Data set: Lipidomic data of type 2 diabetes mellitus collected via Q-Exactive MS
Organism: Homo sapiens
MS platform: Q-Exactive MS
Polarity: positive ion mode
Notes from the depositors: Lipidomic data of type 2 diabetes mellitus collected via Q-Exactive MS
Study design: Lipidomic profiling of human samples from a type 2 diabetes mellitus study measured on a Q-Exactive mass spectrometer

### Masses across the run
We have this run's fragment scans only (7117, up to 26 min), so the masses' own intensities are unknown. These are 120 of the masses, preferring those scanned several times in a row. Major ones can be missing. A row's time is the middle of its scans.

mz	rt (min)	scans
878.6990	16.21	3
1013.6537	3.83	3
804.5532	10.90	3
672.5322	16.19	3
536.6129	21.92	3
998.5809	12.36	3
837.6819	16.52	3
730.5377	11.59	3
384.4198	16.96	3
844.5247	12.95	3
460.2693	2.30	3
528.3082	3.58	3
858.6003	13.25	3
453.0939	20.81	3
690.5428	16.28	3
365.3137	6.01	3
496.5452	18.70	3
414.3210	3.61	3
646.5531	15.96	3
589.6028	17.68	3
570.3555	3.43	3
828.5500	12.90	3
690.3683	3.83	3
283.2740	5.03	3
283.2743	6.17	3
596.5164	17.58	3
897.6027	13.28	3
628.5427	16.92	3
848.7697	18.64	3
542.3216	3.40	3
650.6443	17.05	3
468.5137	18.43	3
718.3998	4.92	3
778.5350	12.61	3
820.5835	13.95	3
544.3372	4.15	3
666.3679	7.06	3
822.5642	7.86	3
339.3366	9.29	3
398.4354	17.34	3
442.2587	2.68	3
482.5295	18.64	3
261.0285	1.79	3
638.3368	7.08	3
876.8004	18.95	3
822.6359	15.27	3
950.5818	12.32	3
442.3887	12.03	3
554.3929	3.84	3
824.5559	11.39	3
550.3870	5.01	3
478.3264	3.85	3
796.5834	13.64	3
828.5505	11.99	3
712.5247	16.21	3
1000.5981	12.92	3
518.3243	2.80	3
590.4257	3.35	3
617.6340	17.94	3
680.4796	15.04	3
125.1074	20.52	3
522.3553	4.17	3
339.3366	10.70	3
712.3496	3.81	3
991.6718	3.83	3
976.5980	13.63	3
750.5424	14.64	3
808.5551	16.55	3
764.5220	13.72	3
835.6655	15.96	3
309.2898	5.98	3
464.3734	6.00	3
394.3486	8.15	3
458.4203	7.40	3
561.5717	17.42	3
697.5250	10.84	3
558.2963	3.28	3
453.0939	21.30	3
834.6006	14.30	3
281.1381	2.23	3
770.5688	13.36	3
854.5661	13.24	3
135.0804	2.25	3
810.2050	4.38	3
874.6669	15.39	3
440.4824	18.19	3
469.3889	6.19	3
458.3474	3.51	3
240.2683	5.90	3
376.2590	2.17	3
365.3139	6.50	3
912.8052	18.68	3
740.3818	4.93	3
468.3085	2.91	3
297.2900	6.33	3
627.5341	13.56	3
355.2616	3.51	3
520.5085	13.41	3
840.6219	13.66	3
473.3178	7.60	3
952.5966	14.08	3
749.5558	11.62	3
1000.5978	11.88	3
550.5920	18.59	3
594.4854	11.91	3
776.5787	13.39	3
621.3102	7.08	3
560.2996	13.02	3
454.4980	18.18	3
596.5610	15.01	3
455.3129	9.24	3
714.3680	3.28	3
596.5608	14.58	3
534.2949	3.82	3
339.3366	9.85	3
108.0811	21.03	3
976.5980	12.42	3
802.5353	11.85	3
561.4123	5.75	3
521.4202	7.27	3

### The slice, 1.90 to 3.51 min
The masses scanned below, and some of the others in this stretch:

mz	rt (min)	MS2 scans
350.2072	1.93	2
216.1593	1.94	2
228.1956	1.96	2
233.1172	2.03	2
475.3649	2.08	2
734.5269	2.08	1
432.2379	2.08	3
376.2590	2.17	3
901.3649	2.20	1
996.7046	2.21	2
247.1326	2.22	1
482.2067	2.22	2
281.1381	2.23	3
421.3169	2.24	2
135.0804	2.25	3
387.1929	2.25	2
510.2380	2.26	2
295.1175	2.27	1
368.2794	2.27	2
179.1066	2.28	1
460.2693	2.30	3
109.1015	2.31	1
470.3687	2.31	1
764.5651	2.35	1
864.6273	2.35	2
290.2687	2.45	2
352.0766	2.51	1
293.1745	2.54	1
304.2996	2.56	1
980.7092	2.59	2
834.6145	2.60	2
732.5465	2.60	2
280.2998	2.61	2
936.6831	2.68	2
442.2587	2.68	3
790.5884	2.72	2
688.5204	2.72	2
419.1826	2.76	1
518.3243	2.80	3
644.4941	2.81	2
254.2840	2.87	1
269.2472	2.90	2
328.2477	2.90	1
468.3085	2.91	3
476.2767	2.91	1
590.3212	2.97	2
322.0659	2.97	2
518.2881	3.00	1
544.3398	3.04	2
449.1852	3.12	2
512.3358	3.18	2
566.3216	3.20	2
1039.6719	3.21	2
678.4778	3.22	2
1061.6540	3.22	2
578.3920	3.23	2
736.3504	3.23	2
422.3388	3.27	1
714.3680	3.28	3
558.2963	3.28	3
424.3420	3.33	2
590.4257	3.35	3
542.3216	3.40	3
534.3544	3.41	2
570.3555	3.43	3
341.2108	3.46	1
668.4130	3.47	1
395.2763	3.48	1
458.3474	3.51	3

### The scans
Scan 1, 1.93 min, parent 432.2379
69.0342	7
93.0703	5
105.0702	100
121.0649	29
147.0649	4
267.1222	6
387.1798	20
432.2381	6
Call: Best ion formula, uncertain: C24H34NO6+. Estimated probability 0.85.
Peak formulas, by exact mass: m/z 432.2381 C24H34NO6+ (precursor); m/z 147.0649 C6H11O4+; m/z 121.0649 C8H9O+; m/z 105.0702 C8H9+; m/z 93.0703 C7H9+; m/z 69.0342 C4H5O+

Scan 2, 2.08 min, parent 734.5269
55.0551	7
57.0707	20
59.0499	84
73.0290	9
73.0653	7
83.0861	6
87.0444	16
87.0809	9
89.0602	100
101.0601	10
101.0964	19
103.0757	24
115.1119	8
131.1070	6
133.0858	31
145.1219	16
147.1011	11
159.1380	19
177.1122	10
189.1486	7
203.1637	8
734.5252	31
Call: C35H76NO14+; most likely C35H72O14 as [M+NH4]+. No structure assigned. Estimated probability 0.90. Class: Organooxygen compounds.
Peak formulas, by exact mass: m/z 734.5252 C35H76NO14+ (precursor); m/z 189.1486 C10H21O3+; m/z 177.1122 C8H17O4+; m/z 159.1380 C9H19O2+; m/z 147.1011 C7H15O3+; m/z 145.1219 C8H17O2+; m/z 133.0858 C6H13O3+; m/z 131.1070 C7H15O2+; m/z 115.1119 C7H15O+; m/z 103.0757 C5H11O2+; m/z 101.0964 C6H13O+; m/z 101.0601 C5H9O2+; m/z 89.0602 C4H9O2+; m/z 87.0809 C5H11O+; m/z 87.0444 C4H7O2+; m/z 83.0861 C6H11+; m/z 73.0653 C4H9O+; m/z 73.0290 C3H5O2+; m/z 59.0499 C3H7O+; m/z 57.0707 C4H9+; m/z 55.0551 C4H7+

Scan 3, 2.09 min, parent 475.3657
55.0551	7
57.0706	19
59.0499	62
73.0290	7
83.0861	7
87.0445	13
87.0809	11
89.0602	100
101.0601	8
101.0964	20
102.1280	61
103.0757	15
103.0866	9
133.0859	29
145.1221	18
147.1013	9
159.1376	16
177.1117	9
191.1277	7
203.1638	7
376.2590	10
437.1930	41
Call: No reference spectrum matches. Formula: undetermined. By mass alone: 133.0859 C6H13O3+, 103.0866 C4H11N2O+, 103.0757 C5H11O2+, 102.1280 C6H16N+, 101.0964 C6H13O+, 101.0601 C5H9O2+, 89.0602 C4H9O2+, 87.0809 C5H11O+, 87.0445 C4H7O2+, 83.0861 C6H11+, 73.0290 C3H5O2+. Often a marker: 133.0859 (polyethylene glycol unit), 89.0602 (polyethylene glycol unit); isomers are possible.

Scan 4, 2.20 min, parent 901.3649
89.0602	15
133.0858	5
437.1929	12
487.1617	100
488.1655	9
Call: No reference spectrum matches. Formula: undetermined. By mass alone: 133.0858 C6H13O3+, 89.0602 C4H9O2+.

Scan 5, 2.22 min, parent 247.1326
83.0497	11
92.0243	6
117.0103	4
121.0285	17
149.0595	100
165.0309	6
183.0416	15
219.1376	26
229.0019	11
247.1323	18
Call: Composition C15H19O3+; not identified further. Estimated probability 1.00. Class: Organooxygen compounds.
Structure candidates for C15H20O4 [M+H-H2O]+, most likely first: 5-(4-ethoxyphenyl)-3,3-dimethyl-5-oxopentanoic acid, CCOc1ccc(C(=O)CC(C)(C)CC(=O)O)cc1 (0.51); other (0.49)
Peak formulas, by exact mass: m/z 247.1323 C15H19O3+ (precursor); m/z 219.1376 C14H19O2+ (CO lost); m/z 149.0595 C9H9O2+ (C6H10O lost); m/z 121.0285 C7H5O2+ (C8H14O lost); m/z 83.0497 C5H7O+ (C10H12O2 lost)

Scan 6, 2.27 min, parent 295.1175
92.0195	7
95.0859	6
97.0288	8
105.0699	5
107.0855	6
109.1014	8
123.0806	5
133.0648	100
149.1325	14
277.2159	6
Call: Composition C15H19O6+; not identified further. Estimated probability 1.00.
Peak formulas, by exact mass: m/z 149.1325 C11H17+ (C4H2O6 lost); m/z 133.0648 C9H9O+ (C6H10O5 lost); m/z 123.0806 C8H11O+ (C7H8O5 lost); m/z 109.1014 C8H13+ (C7H6O6 lost); m/z 107.0855 C8H11+ (C7H8O6 lost); m/z 105.0699 C8H9+ (C7H10O6 lost); m/z 97.0288 C5H5O2+ (C10H14O4 lost); m/z 95.0859 C7H11+

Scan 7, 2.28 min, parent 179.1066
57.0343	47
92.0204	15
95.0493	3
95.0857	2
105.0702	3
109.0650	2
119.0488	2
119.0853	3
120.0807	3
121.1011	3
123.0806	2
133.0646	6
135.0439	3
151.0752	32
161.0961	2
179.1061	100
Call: C11H15O2+; most likely C11H14O2 as [M+H]+. No structure assigned. Estimated probability 0.92.
Structure candidates for C11H14O2 [M+H]+, most likely first: 1-(4-ethoxyphenyl)propan-1-one, CCOc1ccc(C(=O)CC)cc1 (0.19); 5-phenylvaleric acid, O=C(O)CCCCc1ccccc1 (0.05); other (0.76)
Peak formulas, by exact mass: m/z 179.1061 C11H15O2+ (precursor); m/z 161.0961 C11H13O+ (H2O lost); m/z 151.0752 C9H11O2+ (C2H4 lost); m/z 135.0439 C8H7O2+ (C3H8 lost); m/z 133.0646 C9H9O+ (C2H6O lost); m/z 123.0806 C8H11O+ (C3H4O lost); m/z 121.1011 C9H13+ (C2H2O2 lost); m/z 119.0853 C9H11+ (C2H4O2 lost); m/z 119.0488 C8H7O+ (C3H8O lost); m/z 109.0650 C7H9O+ (C4H6O lost); m/z 105.0702 C8H9+ (C3H6O2 lost); m/z 95.0857 C7H11+ (C4H4O2 lost); m/z 95.0493 C6H7O+ (C5H8O lost); m/z 57.0343 C3H5O+ (C8H10O lost)

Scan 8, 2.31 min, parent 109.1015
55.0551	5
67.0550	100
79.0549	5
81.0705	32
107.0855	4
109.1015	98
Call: Composition C8H13+; not identified further. Estimated probability 1.00.
Peak formulas, by exact mass: m/z 109.1015 C8H13+ (precursor); m/z 81.0705 C6H9+ (C2H4 lost); m/z 79.0549 C6H7+ (C2H6 lost); m/z 67.0550 C5H7+ (C3H6 lost); m/z 55.0551 C4H7+ (C4H6 lost)

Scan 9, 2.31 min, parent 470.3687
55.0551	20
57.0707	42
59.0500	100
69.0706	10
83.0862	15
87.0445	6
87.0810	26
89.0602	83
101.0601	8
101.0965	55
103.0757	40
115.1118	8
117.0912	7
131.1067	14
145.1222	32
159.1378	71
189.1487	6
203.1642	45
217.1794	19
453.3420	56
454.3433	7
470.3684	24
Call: C23H52NO8+; most likely C23H48O8 as [M+NH4]+. No structure assigned. Estimated probability 0.95. Class: Organooxygen compounds.
Structure candidates for C23H48O8 [M+NH4]+, most likely first: CCCCOCCCOCCOCCOCCOCCOCCOCCOCCCC (in silico) (0.08); CCCCCOCCOCCOCCOCCOCCOCCOCCOCCCC (0.04); other (0.88)
Peak formulas, by exact mass: m/z 470.3684 C23H52NO8+ (precursor); m/z 453.3420 C23H49O8+ (NH3 lost); m/z 217.1794 C12H25O3+; m/z 203.1642 C11H23O3+; m/z 189.1487 C10H21O3+; m/z 159.1378 C9H19O2+; m/z 145.1222 C8H17O2+; m/z 131.1067 C7H15O2+; m/z 117.0912 C6H13O2+; m/z 115.1118 C7H15O+; m/z 103.0757 C5H11O2+; m/z 101.0965 C6H13O+; m/z 101.0601 C5H9O2+; m/z 89.0602 C4H9O2+; m/z 87.0810 C5H11O+; m/z 87.0445 C4H7O2+; m/z 83.0862 C6H11+; m/z 69.0706 C5H9+; m/z 59.0500 C3H7O+; m/z 57.0707 C4H9+; m/z 55.0551 C4H7+

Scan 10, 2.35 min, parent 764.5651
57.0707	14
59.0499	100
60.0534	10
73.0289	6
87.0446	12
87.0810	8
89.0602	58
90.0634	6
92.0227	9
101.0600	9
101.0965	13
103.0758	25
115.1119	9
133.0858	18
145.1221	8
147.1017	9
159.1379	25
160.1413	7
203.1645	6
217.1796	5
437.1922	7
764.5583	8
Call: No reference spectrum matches. Formula: undetermined. By mass alone: 159.1379 C9H19O2+, 147.1017 C7H15O3+, 133.0858 C6H13O3+, 115.1119 C7H15O+, 103.0758 C5H11O2+, 101.0965 C6H13O+, 101.0600 C5H9O2+, 89.0602 C4H9O2+, 87.0810 C5H11O+, 87.0446 C4H7O2+, 73.0289 C3H5O2+. Often a marker: 133.0858 (polyethylene glycol unit), 89.0602 (polyethylene glycol unit); isomers are possible.

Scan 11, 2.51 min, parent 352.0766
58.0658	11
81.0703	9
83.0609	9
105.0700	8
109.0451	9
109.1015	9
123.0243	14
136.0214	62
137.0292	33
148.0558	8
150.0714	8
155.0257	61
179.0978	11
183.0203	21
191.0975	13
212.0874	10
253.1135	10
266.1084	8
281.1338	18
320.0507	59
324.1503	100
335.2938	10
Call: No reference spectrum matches. Formula: undetermined. Losses from the precursor: CH4O to 320.0507. By mass alone: 109.1015 C8H13+, 105.0700 C8H9+, 83.0609 C4H7N2+, 81.0703 C6H9+, 58.0658 C3H8N+.

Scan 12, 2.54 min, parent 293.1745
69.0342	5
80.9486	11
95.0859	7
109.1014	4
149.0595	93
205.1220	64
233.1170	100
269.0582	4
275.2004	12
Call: C17H25O4+; most likely C17H24O4 as [M+H]+. No structure assigned. Estimated probability 0.98.
Peak formulas, by exact mass: m/z 233.1170 C14H17O3+ (C3H8O lost); m/z 205.1220 C13H17O2+ (C4H8O2 lost); m/z 149.0595 C9H9O2+ (C8H16O2 lost); m/z 109.1014 C8H13+ (C9H12O4 lost); m/z 95.0859 C7H11+ (C10H14O4 lost); m/z 69.0342 C4H5O+

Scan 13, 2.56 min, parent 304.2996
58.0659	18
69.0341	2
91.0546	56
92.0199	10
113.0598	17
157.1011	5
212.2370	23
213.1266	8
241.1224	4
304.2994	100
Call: [M]+ of C21H38N: Benzododecinium, CCCCCCCCCCCC[N+](C)(C)Cc1ccccc1, or an isomer much like it. Estimated probability 0.93. Class: Benzene and substituted derivatives.
Structure candidates for C21H38N [M]+, most likely first: Benzododecinium, CCCCCCCCCCCC[N+](C)(C)Cc1ccccc1 (0.47); other (0.53)
Peak formulas, by exact mass: m/z 304.2994 C21H38N+ (precursor); m/z 212.2370 C14H30N+ (C7H8 lost); m/z 91.0546 C7H7+; m/z 58.0659 C3H8N+

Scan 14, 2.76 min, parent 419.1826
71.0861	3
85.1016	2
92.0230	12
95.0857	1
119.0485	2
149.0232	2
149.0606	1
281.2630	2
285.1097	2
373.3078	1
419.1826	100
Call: Composition C24H28NaO5+; not identified further. Another ion of the same compound would help confirm this. Estimated probability 0.91.
Peak formulas, by exact mass: m/z 419.1826 C24H28NaO5+ (precursor); m/z 285.1097 C15H18NaO4+ (C9H10O lost); m/z 149.0606 C9H9O2+; m/z 149.0232 C8H5O3+; m/z 119.0485 C8H7O+; m/z 95.0857 C7H11+; m/z 85.1016 C6H13+; m/z 71.0861 C5H11+

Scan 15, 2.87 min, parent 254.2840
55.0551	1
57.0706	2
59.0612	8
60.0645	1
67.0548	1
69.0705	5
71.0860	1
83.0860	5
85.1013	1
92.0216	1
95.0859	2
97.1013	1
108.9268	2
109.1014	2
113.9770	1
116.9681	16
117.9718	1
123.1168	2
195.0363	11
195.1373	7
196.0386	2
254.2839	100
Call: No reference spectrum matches. Formula: undetermined. By mass alone: 97.1013 C7H13+, 85.1013 C6H13+, 83.0860 C6H11+, 71.0860 C5H11+, 69.0705 C5H9+, 57.0706 C4H9+.

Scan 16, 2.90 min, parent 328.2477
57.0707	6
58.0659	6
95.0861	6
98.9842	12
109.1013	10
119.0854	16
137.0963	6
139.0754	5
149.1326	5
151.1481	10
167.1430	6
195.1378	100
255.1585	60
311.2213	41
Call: C18H34NO4+; most likely C18H30O4 as [M+NH4]+. No structure assigned. Estimated probability 0.95.
Peak formulas, by exact mass: m/z 195.1378 C12H19O2+ (C6H15NO2 lost); m/z 167.1430 C11H19O+ (C7H15NO3 lost); m/z 151.1481 C11H19+ (C7H15NO4 lost); m/z 149.1326 C11H17+ (C7H17NO4 lost); m/z 139.0754 C8H11O2+ (C10H23NO2 lost); m/z 137.0963 C9H13O+ (C9H21NO3 lost); m/z 119.0854 C9H11+; m/z 109.1013 C8H13+; m/z 95.0861 C7H11+; m/z 57.0707 C4H9+

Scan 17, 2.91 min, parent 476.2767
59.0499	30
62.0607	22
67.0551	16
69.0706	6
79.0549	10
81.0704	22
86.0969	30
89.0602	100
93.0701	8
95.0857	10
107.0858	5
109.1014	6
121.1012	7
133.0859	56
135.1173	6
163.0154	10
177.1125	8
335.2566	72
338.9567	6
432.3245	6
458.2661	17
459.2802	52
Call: Probably LPE 18:3, C23H42NO7P, as [M+H]+. Estimated probability 0.85.
Peak formulas, by exact mass: m/z 177.1125 C8H17O4+; m/z 163.0154 C5H8O4P+; m/z 135.1173 C10H15+; m/z 133.0859 C6H13O3+; m/z 121.1012 C9H13+; m/z 109.1014 C8H13+; m/z 107.0858 C8H11+; m/z 95.0857 C7H11+; m/z 93.0701 C7H9+; m/z 89.0602 C4H9O2+; m/z 86.0969 C5H12N+; m/z 81.0704 C6H9+; m/z 79.0549 C6H7+; m/z 69.0706 C5H9+; m/z 67.0551 C5H7+; m/z 62.0607 C2H8NO+; m/z 59.0499 C3H7O+

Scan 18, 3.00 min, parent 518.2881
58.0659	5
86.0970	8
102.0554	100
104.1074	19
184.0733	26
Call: Best ion formula, uncertain: C25H45NO8P+. Another ion of the same compound would help confirm this. Estimated probability 0.53.
Peak formulas, by exact mass: m/z 184.0733 C5H15NO4P+; m/z 104.1074 C5H14NO+; m/z 102.0554 C4H8NO2+; m/z 86.0970 C5H12N+; m/z 58.0659 C3H8N+

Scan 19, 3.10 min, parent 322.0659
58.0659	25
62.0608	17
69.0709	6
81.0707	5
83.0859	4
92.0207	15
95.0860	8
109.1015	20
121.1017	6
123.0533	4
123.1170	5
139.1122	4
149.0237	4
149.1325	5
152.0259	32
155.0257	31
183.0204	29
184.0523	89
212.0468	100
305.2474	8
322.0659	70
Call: Clopidogrel, COC(=O)C(c1ccccc1Cl)N1CCc2sccc2C1; C16H16ClNO2S, [M+H]+. No standard was run. Estimated probability 0.92. Class: Carboxylic acids and derivatives.
Structure candidates for C16H16ClNO2S [M+H]+, most likely first: Clopidogrel, COC(=O)C(c1ccccc1Cl)N1CCc2sccc2C1 (0.92); other (0.08)
Peak formulas, by exact mass: m/z 322.0659 C16H17ClNO2S+ (precursor); m/z 184.0523 C9H11ClNO+ (C7H6OS lost); m/z 183.0204 C9H8ClO2+ (C7H9NS lost); m/z 155.0257 C8H8ClO+ (C8H9NOS lost); m/z 152.0259 C8H7ClN+ (C8H10O2S lost); m/z 121.1017 C9H13+; m/z 109.1015 C8H13+; m/z 95.0860 C7H11+; m/z 83.0859 C6H11+; m/z 81.0707 C6H9+; m/z 69.0709 C5H9+; m/z 62.0608 C2H8NO+; m/z 58.0659 C3H8N+

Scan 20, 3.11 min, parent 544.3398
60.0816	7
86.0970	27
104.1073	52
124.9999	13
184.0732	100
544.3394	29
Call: Composition C28H51NO7P+; not identified further. Estimated probability 1.00. Class: Glycerophospholipids.
Peak formulas, by exact mass: m/z 544.3394 C28H51NO7P+ (precursor); m/z 184.0732 C5H15NO4P+; m/z 124.9999 C2H6O4P+; m/z 104.1073 C5H14NO+; m/z 86.0970 C5H12N+; m/z 60.0816 C3H10N+

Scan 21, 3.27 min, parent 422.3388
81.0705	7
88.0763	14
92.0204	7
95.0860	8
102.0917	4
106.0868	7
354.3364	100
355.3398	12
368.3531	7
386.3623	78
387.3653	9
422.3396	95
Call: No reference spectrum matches. Formula: undetermined. Losses from the precursor: HCl to 386.3623. By mass alone: 106.0868 C4H12NO2+, 95.0860 C7H11+, 88.0763 C4H10NO+, 81.0705 C6H9+.

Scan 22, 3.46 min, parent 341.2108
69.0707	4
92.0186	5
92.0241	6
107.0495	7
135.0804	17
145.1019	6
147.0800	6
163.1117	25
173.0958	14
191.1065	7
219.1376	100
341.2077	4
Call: C22H29O3+; most likely C22H28O3 as [M+H]+. No structure assigned. Estimated probability 0.96.
Peak formulas, by exact mass: m/z 219.1376 C14H19O2+ (C8H10O lost); m/z 191.1065 C12H15O2+ (C10H14O lost); m/z 173.0958 C12H13O+ (C10H16O2 lost); m/z 163.1117 C11H15O+ (C11H14O2 lost); m/z 147.0800 C10H11O+ (C12H18O2 lost); m/z 145.1019 C11H13+ (C11H16O3 lost); m/z 135.0804 C9H11O+; m/z 107.0495 C7H7O+; m/z 69.0707 C5H9+

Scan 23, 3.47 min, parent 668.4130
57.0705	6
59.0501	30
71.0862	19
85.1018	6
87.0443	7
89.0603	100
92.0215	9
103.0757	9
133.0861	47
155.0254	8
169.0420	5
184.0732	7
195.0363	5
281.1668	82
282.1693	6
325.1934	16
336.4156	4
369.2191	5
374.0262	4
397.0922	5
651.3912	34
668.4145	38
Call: C33H63ClNO10+ fits the precursor's mass; [M+NH4]+ of C33H59ClO10. Structure not assigned.
Peak formulas, by exact mass: m/z 668.4145 C33H63ClNO10+ (precursor); m/z 325.1934 C19H30ClO2+; m/z 281.1668 C17H26ClO+; m/z 169.0420 C9H10ClO+; m/z 155.0254 C8H8ClO+; m/z 133.0861 C6H13O3+; m/z 103.0757 C5H11O2+; m/z 89.0603 C4H9O2+; m/z 87.0443 C4H7O2+; m/z 85.1018 C6H13+; m/z 71.0862 C5H11+; m/z 59.0501 C3H7O+; m/z 57.0705 C4H9+

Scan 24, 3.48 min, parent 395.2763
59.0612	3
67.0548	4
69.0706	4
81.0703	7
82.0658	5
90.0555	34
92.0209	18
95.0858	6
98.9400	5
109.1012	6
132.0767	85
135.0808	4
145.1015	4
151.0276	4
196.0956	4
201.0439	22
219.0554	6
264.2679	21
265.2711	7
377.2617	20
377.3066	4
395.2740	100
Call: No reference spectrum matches. Formula: undetermined. By mass alone: 145.1015 C11H13+, 109.1012 C8H13+, 95.0858 C7H11+, 90.0555 C3H8NO2+, 82.0658 C5H8N+, 81.0703 C6H9+.

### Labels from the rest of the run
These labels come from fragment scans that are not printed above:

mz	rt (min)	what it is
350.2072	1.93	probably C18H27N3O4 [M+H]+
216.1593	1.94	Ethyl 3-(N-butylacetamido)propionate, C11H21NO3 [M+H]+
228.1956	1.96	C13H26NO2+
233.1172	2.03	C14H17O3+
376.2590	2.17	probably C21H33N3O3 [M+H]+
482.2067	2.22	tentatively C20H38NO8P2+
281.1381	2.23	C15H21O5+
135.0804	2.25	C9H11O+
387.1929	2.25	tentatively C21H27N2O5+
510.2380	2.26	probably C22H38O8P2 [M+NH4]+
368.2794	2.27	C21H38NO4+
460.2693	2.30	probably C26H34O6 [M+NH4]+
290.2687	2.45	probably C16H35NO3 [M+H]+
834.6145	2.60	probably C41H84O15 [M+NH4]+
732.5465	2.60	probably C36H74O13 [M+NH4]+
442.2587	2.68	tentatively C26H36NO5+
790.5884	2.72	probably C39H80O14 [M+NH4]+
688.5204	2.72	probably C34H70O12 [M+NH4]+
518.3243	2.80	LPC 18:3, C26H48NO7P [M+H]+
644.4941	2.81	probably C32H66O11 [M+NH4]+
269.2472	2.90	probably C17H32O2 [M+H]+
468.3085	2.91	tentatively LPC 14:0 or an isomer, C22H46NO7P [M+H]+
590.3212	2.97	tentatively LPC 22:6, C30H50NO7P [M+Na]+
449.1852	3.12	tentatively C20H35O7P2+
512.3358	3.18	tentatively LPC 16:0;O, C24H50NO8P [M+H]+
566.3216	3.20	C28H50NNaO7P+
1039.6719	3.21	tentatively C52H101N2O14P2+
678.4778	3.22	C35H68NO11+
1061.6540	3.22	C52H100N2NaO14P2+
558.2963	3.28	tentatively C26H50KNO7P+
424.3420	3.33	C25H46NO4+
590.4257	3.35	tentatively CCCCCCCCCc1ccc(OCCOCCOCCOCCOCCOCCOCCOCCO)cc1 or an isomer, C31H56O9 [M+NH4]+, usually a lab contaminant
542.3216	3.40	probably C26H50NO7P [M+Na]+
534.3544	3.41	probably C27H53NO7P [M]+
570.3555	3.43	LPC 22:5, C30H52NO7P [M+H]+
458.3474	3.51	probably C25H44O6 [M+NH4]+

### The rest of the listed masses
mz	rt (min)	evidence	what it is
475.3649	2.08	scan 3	unknown
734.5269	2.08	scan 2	probably C35H72O14 [M+NH4]+
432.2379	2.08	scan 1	tentatively C24H34NO6+
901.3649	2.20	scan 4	unknown
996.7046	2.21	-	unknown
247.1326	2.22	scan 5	C15H19O3+
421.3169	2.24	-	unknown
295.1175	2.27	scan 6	C15H19O6+
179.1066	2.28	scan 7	probably C11H14O2 [M+H]+
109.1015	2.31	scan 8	C8H13+
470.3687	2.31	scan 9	probably C23H48O8 [M+NH4]+
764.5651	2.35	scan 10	unknown
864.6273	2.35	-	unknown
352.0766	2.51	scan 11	unknown
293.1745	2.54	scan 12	probably C17H24O4 [M+H]+
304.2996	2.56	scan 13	Benzododecinium or an isomer, C21H38N [M]+, usually a lab contaminant
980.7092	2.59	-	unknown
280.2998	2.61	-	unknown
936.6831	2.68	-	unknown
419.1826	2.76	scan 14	probably C24H28NaO5+
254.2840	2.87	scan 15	unknown
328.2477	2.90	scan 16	probably C18H30O4 [M+NH4]+
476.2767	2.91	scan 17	likely LPE 18:3, C23H42NO7P [M+H]+
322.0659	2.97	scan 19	Clopidogrel, C16H16ClNO2S [M+H]+
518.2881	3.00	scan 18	tentatively C25H45NO8P+
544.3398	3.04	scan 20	C28H51NO7P+
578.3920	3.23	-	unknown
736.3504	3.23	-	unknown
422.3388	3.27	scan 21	unknown
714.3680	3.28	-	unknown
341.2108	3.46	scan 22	probably C22H28O3 [M+H]+
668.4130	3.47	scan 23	probably C33H59ClO10 [M+NH4]+
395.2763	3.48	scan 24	unknown